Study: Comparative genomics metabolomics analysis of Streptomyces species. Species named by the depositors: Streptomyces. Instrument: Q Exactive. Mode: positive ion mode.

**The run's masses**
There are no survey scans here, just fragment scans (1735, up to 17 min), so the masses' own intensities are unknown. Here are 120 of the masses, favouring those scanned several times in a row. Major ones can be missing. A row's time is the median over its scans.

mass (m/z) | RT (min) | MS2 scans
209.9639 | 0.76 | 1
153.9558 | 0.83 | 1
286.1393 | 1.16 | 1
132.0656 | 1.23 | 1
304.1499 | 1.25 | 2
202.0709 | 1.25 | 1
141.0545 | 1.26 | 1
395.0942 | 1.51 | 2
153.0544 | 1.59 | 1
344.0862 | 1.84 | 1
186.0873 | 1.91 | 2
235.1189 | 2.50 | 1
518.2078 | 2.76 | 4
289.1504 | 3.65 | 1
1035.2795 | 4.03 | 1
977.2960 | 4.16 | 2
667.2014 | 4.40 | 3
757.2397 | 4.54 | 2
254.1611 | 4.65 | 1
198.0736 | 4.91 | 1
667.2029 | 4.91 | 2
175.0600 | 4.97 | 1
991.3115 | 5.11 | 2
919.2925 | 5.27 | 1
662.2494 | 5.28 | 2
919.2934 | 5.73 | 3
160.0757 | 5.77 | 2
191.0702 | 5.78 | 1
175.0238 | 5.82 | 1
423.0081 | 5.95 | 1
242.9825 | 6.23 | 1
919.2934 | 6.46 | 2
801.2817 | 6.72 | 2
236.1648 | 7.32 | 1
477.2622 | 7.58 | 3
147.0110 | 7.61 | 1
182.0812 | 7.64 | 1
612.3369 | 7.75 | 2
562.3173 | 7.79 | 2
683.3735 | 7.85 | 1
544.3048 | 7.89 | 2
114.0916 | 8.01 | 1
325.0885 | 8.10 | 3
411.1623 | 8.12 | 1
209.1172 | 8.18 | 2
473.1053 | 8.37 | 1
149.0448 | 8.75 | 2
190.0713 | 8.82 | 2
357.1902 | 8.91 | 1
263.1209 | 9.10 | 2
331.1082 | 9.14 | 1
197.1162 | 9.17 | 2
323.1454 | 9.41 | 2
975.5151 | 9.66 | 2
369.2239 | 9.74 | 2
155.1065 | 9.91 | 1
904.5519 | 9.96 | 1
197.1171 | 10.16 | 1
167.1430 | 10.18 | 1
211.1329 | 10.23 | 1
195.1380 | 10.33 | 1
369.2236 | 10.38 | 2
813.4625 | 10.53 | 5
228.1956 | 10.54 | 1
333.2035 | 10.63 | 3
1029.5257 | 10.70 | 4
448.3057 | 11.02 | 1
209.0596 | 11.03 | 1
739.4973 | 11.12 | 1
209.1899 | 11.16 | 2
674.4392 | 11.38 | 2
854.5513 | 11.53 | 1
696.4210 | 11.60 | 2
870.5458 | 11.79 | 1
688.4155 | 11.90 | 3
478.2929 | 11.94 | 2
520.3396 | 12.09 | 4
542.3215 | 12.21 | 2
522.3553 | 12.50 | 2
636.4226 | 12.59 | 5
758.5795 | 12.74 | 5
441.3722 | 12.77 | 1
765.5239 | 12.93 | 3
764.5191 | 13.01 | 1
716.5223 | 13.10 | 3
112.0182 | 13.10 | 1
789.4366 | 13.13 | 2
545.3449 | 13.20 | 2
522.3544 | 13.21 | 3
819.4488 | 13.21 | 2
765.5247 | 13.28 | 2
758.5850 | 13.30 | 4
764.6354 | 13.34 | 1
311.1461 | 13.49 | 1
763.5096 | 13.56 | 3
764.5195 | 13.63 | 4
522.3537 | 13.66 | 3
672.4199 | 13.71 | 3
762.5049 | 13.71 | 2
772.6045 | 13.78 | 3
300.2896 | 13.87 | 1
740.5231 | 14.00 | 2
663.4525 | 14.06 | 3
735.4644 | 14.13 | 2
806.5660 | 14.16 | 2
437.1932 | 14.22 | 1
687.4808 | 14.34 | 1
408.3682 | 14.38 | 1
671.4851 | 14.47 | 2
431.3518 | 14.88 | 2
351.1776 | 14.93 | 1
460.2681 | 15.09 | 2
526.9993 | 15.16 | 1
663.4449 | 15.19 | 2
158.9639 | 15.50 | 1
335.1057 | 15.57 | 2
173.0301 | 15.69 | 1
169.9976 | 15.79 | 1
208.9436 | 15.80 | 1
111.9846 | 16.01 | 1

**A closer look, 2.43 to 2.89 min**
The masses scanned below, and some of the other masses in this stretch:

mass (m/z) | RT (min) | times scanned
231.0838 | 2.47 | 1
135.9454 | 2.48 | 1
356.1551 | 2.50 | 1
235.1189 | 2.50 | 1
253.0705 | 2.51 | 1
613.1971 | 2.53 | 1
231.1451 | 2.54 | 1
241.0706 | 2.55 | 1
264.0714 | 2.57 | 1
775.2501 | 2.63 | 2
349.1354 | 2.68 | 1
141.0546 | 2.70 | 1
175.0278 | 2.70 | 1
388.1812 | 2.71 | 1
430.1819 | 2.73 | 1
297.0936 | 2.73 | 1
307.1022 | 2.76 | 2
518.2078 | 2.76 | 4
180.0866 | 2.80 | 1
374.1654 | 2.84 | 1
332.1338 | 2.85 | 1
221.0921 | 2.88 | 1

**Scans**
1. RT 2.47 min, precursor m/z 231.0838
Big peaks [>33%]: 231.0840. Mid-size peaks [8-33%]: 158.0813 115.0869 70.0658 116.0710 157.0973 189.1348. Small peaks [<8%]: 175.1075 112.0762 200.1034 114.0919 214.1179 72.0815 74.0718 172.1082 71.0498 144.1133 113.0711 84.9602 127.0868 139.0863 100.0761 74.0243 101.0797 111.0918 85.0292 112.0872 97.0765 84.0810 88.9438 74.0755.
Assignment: Low-mass fragments fit 158.0813 C7H12NO3+, 157.0973 C7H13N2O2+, 127.0868 C6H11N2O+, 115.0869 C5H11N2O+, 113.0711 C5H9N2O+, 112.0762 C6H10NO+, 100.0761 C5H10NO+, 74.0718 C2H8N3+, 71.0498 C4H7O+.

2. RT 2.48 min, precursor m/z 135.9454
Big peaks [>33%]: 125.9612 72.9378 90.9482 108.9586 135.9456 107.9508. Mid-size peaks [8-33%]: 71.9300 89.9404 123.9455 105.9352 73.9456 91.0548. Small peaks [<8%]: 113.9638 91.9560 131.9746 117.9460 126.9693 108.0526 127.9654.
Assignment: Likely inorganic or metal-containing ion.

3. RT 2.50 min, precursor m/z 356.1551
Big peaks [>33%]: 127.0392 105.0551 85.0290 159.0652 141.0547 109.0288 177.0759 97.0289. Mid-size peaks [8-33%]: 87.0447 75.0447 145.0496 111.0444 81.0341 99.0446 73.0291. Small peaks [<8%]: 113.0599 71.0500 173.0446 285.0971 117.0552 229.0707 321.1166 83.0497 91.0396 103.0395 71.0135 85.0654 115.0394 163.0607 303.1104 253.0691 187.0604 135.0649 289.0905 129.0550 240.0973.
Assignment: C13H26NO10+; most likely C13H22O10 as [M+NH4]+. No structure assigned.
Peaks: 71.0500 C4H7O+ | 73.0291 C3H5O2+ | 75.0447 C3H7O2+ | 81.0341 C5H5O+ | 85.0290 C4H5O2+ | 87.0447 C4H7O2+ | 97.0289 C5H5O2+ | 99.0446 C5H7O2+ | 105.0551 C4H9O3+ | 109.0288 C6H5O2+ | 111.0444 C6H7O2+ | 113.0599 C6H9O2+ | 127.0392 C6H7O3+ | 141.0547 C7H9O3+ | 145.0496 C6H9O4+ | 159.0652 C7H11O4+ (C6H15NO6 lost) | 173.0446 C7H9O5+ | 177.0759 C7H13O5+ (C6H13NO5 lost) | 285.0971 C13H17O7+

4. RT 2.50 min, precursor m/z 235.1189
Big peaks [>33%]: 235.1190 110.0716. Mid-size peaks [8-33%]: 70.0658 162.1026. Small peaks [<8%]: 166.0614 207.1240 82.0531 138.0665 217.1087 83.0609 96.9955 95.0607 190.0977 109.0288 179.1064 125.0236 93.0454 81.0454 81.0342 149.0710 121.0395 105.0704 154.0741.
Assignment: Composition C11H15N4O2+; not identified further. Likely class: Carboxylic acids and derivatives.
Peaks: 70.0658 C4H8N+ (C7H7N3O2 lost) | 110.0716 C5H8N3+ (C6H7NO2 lost) | 138.0665 C6H8N3O+ (C5H7NO lost) | 162.1026 C9H12N3+ (C2H3NO2 lost) | 166.0614 C7H8N3O2+ (C4H7N lost) | 207.1240 C10H15N4O+ (CO lost) | 217.1087 C11H13N4O+ (H2O lost) | 235.1190 precursor

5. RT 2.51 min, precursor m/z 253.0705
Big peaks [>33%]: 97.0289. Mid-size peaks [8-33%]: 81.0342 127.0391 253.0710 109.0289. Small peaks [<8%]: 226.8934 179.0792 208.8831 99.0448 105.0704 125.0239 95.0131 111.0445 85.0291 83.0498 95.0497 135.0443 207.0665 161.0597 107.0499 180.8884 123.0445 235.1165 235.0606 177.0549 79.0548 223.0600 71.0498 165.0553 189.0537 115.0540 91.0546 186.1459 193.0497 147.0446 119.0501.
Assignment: Composition C12H13O6+; not identified further.
Peaks: 81.0342 C5H5O+ (C7H8O5 lost) | 97.0289 C5H5O2+ (C7H8O4 lost) | 109.0289 C6H5O2+ (C6H8O4 lost) | 127.0391 C6H7O3+ (C6H6O3 lost) | 253.0710 precursor

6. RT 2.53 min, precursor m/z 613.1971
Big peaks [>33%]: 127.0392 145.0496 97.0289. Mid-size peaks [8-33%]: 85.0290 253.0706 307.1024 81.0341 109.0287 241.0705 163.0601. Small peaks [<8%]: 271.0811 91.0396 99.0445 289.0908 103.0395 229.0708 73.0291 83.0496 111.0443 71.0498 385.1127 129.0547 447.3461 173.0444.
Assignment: Ion formula probably C24H37O18+.
Peaks: 81.0341 C5H5O+ | 85.0290 C4H5O2+ | 91.0396 C3H7O3+ | 97.0289 C5H5O2+ | 99.0445 C5H7O2+ | 109.0287 C6H5O2+ | 127.0392 C6H7O3+ | 145.0496 C6H9O4+ | 163.0601 C6H11O5+ | 241.0705 C11H13O6+ | 253.0706 C12H13O6+

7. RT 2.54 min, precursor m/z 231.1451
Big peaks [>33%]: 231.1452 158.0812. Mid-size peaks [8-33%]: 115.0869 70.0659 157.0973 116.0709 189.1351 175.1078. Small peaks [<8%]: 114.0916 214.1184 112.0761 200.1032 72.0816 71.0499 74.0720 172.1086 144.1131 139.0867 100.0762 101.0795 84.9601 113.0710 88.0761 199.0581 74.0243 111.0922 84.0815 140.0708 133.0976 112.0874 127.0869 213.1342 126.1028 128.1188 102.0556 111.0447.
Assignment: C9H19N4O3+; most likely C9H18N4O3 as [M+H]+. No structure assigned. Likely class: Carboxylic acids and derivatives.
Peaks: 70.0659 C4H8N+ (C5H11N3O3 lost) | 71.0499 C4H7O+ (C5H12N4O2 lost) | 72.0816 C4H10N+ (C5H9N3O3 lost) | 74.0243 C2H4NO2+ (C7H15N3O lost) | 88.0761 C4H10NO+ (C5H9N3O2 lost) | 100.0762 C5H10NO+ (C4H9N3O2 lost) | 112.0761 C6H10NO+ (C3H9N3O2 lost) | 113.0710 C5H9N2O+ (C4H10N2O2 lost) | 114.0916 C6H12NO+ (C3H7N3O2 lost) | 115.0869 C5H11N2O+ (C4H8N2O2 lost) | 116.0709 C5H10NO2+ (C4H9N3O lost) | 139.0867 C7H11N2O+ (C2H8N2O2 lost) | 144.1131 C6H14N3O+ (C3H5NO2 lost) | 157.0973 C7H13N2O2+ (C2H6N2O lost) | 158.0812 C7H12NO3+ (C2H7N3 lost) | 172.1086 C7H14N3O2+ (C2H5NO lost) | 175.1078 C7H15N2O3+ (C2H4N2 lost) | 189.1351 C7H17N4O2+ (C2H2O lost) | 200.1032 C8H14N3O3+ (CH5N lost) | 214.1184 C9H16N3O3+ (NH3 lost) | 231.1452 precursor

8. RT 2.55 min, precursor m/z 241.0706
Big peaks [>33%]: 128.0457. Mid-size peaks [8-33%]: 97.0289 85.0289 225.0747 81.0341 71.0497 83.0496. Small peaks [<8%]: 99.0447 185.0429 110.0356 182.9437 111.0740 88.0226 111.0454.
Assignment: Ion formula probably C11H13O6+. This ion alone may not settle the call.

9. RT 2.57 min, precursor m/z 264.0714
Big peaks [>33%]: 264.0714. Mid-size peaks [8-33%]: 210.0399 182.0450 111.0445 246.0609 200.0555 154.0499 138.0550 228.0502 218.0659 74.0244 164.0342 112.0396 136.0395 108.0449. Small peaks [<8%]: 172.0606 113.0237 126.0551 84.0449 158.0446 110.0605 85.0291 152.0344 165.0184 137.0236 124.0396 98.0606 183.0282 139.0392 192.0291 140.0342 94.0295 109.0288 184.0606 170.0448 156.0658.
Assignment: Composition C9H14NO8+; not identified further.
Peaks: 74.0244 C2H4NO2+ (C7H10O6 lost) | 84.0449 C4H6NO+ (C5H8O7 lost) | 85.0291 C4H5O2+ (C5H9NO6 lost) | 94.0295 C5H4NO+ (C4H10O7 lost) | 98.0606 C5H8NO+ (C4H6O7 lost) | 108.0449 C6H6NO+ (C3H8O7 lost) | 109.0288 C6H5O2+ (C3H9NO6 lost) | 110.0605 C6H8NO+ (C3H6O7 lost) | 111.0445 C6H7O2+ (C3H7NO6 lost) | 112.0396 C5H6NO2+ (C4H8O6 lost) | 113.0237 C5H5O3+ (C4H9NO5 lost) | 124.0396 C6H6NO2+ (C3H8O6 lost) | 126.0551 C6H8NO2+ (C3H6O6 lost) | 136.0395 C7H6NO2+ | 137.0236 C7H5O3+ | 138.0550 C7H8NO2+ (C2H6O6 lost) | 139.0392 C7H7O3+ (C2H7NO5 lost) | 140.0342 C6H6NO3+ (C3H8O5 lost) | 152.0344 C7H6NO3+ | 154.0499 C7H8NO3+ (C2H6O5 lost) | 156.0658 C7H10NO3+ (C2H4O5 lost) | 158.0446 C6H8NO4+ (C3H6O4 lost) | 164.0342 C8H6NO3+ | 165.0184 C8H5O4+ | 170.0448 C7H8NO4+ (C2H6O4 lost) | 172.0606 C7H10NO4+ (C2H4O4 lost) | 182.0450 C8H8NO4+ | 184.0606 C8H10NO4+ (CH4O4 lost) | 192.0291 C9H6NO4+ | 200.0555 C8H10NO5+ (CH2O2 + H2O lost) | 210.0399 C9H8NO5+ (3 H2O lost) | 218.0659 C8H12NO6+ (CH2O2 lost) | 228.0502 C9H10NO6+ (2 H2O lost) | 246.0609 C9H12NO7+ (H2O lost) | 264.0714 precursor

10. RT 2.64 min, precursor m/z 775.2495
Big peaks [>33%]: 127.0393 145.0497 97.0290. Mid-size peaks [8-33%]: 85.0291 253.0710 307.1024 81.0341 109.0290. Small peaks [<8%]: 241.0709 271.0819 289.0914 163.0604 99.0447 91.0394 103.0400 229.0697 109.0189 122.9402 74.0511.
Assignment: Ion formula probably C30H47O23+.
Candidates, with the chance of each: OCC1OC(OC2C3COC2C(O)C(OC2C(O)C(CO)OC(OC4C5COC4C(O)C(O)O5)C2O)O3)C(O)C(OC2OC3COC(C3O)C2O)C1O as [M+H]+ 0.18 | OCC1OC(OC2C3COC2C(O)C(OC2C(O)C(CO)OC(OC4C5COC4C(O)C(OC4C(O)C(O)OC(CO)C4O)O5)C2O)O3)C(O)C(O)C1O as [M+H-H2O]+ 0.05 | other 0.77
Peaks: 81.0341 C5H5O+ | 85.0291 C4H5O2+ | 91.0394 C3H7O3+ | 97.0290 C5H5O2+ | 99.0447 C5H7O2+ | 103.0400 C4H7O3+ | 109.0290 C6H5O2+ | 127.0393 C6H7O3+ | 145.0497 C6H9O4+ | 163.0604 C6H11O5+ | 241.0709 C11H13O6+ | 253.0710 C12H13O6+ | 271.0819 C12H15O7+ | 307.1024 C12H19O9+

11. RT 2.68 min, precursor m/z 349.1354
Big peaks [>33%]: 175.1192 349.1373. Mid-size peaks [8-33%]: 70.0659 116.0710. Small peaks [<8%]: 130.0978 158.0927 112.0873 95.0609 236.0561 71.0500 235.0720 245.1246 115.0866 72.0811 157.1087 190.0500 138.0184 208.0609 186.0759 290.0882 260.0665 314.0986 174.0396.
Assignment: C12H21N4O8+; most likely C12H20N4O8 as [M+H]+. No structure assigned. Likely class: Carboxylic acids and derivatives.
Candidates for C12H20N4O8 [M+H]+, with the chance of each: N=C(N)NCCCC(NC(=O)C(O)(CC(=O)O)CC(=O)O)C(=O)O 0.09 | NC(N)=NCCCC(N)C(=O)OC(=O)CC(O)(CC(=O)O)C(=O)O 0.04 | N2-(2-Carboxymethyl-2-hydroxysuccinoyl)arginine, COC(=O)C(O)(CC(=O)O)C(=O)NC(CCCNC(=N)N)C(=O)O 0.03 | other 0.84
Peaks: 70.0659 C4H8N+ | 95.0609 C5H7N2+ | 112.0873 C5H10N3+ | 116.0710 C5H10NO2+ | 130.0978 C5H12N3O+ | 158.0927 C6H12N3O2+ (C6H9NO6 lost) | 175.1192 C6H15N4O2+ (C6H6O6 lost) | 236.0561 C11H10NO5+ | 349.1373 precursor

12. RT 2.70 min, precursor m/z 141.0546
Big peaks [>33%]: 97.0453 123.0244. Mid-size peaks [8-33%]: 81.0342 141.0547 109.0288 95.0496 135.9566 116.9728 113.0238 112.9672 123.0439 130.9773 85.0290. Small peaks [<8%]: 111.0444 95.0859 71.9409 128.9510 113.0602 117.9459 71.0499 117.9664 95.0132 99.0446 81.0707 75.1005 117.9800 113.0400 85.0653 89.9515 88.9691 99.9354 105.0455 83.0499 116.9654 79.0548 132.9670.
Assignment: C7H9O3+; most likely C7H8O3 as [M+H]+. No structure assigned. Some main peaks are unassigned, so the spectrum may be mixed.

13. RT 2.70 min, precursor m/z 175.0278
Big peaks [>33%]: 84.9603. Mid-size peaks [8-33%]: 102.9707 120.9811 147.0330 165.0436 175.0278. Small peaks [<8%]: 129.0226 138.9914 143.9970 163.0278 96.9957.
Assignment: Probably not a sample metabolite as such: calcium adduct ion, CaC5H11O4+.

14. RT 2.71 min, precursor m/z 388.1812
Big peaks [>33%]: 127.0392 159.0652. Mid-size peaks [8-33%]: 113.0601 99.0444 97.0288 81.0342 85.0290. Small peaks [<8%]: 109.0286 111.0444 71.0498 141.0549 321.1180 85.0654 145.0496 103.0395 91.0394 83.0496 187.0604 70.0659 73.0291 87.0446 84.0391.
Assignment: C14H30NO11+; most likely C14H26O11 as [M+NH4]+. No structure assigned. Likely class: Organooxygen compounds.
Peaks: 71.0498 C4H7O+ | 81.0342 C5H5O+ | 85.0290 C4H5O2+ | 97.0288 C5H5O2+ | 99.0444 C5H7O2+ | 109.0286 C6H5O2+ | 111.0444 C6H7O2+ | 113.0601 C6H9O2+ | 127.0392 C6H7O3+ | 141.0549 C7H9O3+ | 159.0652 C7H11O4+

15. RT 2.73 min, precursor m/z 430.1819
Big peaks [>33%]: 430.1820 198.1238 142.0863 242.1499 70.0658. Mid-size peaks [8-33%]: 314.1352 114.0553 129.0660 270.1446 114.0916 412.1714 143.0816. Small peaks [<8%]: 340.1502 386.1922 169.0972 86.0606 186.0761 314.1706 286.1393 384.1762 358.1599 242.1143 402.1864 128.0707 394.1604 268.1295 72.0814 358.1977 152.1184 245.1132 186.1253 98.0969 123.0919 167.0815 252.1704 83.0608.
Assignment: Low-mass fragments fit 152.1184 C8H14N3+, 143.0816 C6H11N2O2+, 142.0863 C7H12NO2+, 129.0660 C5H9N2O2+, 128.0707 C6H10NO2+, 114.0916 C6H12NO+, 114.0553 C5H8NO2+, 86.0606 C4H8NO+, 72.0814 C4H10N+, 70.0658 C4H8N+.

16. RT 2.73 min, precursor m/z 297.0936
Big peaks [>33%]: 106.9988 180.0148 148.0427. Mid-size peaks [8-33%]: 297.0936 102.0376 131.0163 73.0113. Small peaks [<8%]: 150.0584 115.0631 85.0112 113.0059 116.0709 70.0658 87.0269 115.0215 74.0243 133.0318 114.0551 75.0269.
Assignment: Level 2: Penicillamine disulfide | C10H20N2O4S2 | [M+H]+ | C(=O)(O)C(N)C(C)(C)SSC(C)(C)C(N)C(=O)O. Class: Organic acids and derivatives / Carboxylic acids and derivatives.
Peaks: 102.0376 C4H8NS+ (C6H13NO4S lost) | 106.9988 C3H7S2+ (C7H14N2O4 lost) | 113.0059 C5H5OS+ | 116.0709 C5H10NO2+ (*C(C)(C)C(N)C(=O)O) | 131.0163 C5H7O2S+ (C5H14N2O2S lost) | 133.0318 C5H9O2S+ (C5H12N2O2S lost) | 148.0427 C5H10NO2S+ (*SC(C)(C)C(N)C(=O)O) | 150.0584 C5H12NO2S+ (*SC(C)(C)C(N)C(=O)O) | 180.0148 C5H10NO2S2+ (*SSC(C)(C)C(N)C(=O)O) | 297.0936 precursor

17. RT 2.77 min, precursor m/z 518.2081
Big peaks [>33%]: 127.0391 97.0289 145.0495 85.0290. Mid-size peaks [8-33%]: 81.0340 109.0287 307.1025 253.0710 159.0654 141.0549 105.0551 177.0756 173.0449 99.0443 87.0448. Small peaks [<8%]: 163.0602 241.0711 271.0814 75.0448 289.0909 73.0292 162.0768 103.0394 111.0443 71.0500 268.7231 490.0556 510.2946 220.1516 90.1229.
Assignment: C19H36NO15+; most likely C19H32O15 as [M+NH4]+. No structure assigned.
Peaks: 71.0500 C4H7O+ | 73.0292 C3H5O2+ | 75.0448 C3H7O2+ | 81.0340 C5H5O+ | 85.0290 C4H5O2+ | 87.0448 C4H7O2+ | 97.0289 C5H5O2+ | 99.0443 C5H7O2+ | 103.0394 C4H7O3+ | 105.0551 C4H9O3+ | 109.0287 C6H5O2+ | 111.0443 C6H7O2+ | 127.0391 C6H7O3+ | 141.0549 C7H9O3+ | 145.0495 C6H9O4+ | 159.0654 C7H11O4+ | 162.0768 C6H12NO4+ | 163.0602 C6H11O5+ | 173.0449 C7H9O5+ | 177.0756 C7H13O5+ | 241.0711 C11H13O6+ | 253.0710 C12H13O6+ | 271.0814 C12H15O7+ | 307.1025 C12H19O9+

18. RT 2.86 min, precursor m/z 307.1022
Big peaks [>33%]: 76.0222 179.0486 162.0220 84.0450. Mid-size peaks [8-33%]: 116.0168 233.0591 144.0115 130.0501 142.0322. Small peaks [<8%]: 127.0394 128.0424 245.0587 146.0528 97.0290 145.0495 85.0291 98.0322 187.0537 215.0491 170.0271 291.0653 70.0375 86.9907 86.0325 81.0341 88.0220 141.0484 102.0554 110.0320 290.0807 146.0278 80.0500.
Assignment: Composition C12H19O9+; not identified further. A better scan would help confirm this. Some main peaks are unassigned, so the spectrum may be mixed.

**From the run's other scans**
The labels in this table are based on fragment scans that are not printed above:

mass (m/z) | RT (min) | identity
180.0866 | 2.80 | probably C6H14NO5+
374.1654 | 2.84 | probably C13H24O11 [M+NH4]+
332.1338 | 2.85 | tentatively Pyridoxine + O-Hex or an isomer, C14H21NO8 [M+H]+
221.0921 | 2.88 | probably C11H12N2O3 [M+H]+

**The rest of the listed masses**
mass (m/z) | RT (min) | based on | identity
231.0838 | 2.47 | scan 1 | unassigned
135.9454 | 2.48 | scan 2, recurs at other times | probably an inorganic or metal-containing ion (perhaps background, or a peak's tail)
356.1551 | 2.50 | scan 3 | probably C13H22O10 [M+NH4]+
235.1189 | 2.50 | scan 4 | C11H15N4O2+
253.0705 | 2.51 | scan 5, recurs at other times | C12H13O6+ (perhaps background, or a peak's tail)
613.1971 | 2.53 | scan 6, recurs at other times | tentatively C24H37O18+ (perhaps background, or a peak's tail)
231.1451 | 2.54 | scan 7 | probably C9H18N4O3 [M+H]+
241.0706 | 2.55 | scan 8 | tentatively C11H13O6+
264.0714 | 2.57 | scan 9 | C9H14NO8+
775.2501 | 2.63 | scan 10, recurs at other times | tentatively C30H47O23+ (perhaps background, or a peak's tail)
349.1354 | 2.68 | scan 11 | probably C12H20N4O8 [M+H]+
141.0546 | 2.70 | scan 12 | probably C7H8O3 [M+H]+ (the spectrum may be mixed)
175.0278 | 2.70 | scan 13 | probably a calcium adduct ion
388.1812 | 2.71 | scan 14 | probably C14H26O11 [M+NH4]+
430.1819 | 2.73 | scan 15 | unassigned
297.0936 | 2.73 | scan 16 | putatively Penicillamine disulfide, C10H20N2O4S2 [M+H]+
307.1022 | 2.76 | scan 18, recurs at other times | probably C12H19O9+ (the spectrum may be mixed) (perhaps background, or a peak's tail)
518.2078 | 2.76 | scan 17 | probably C19H32O15 [M+NH4]+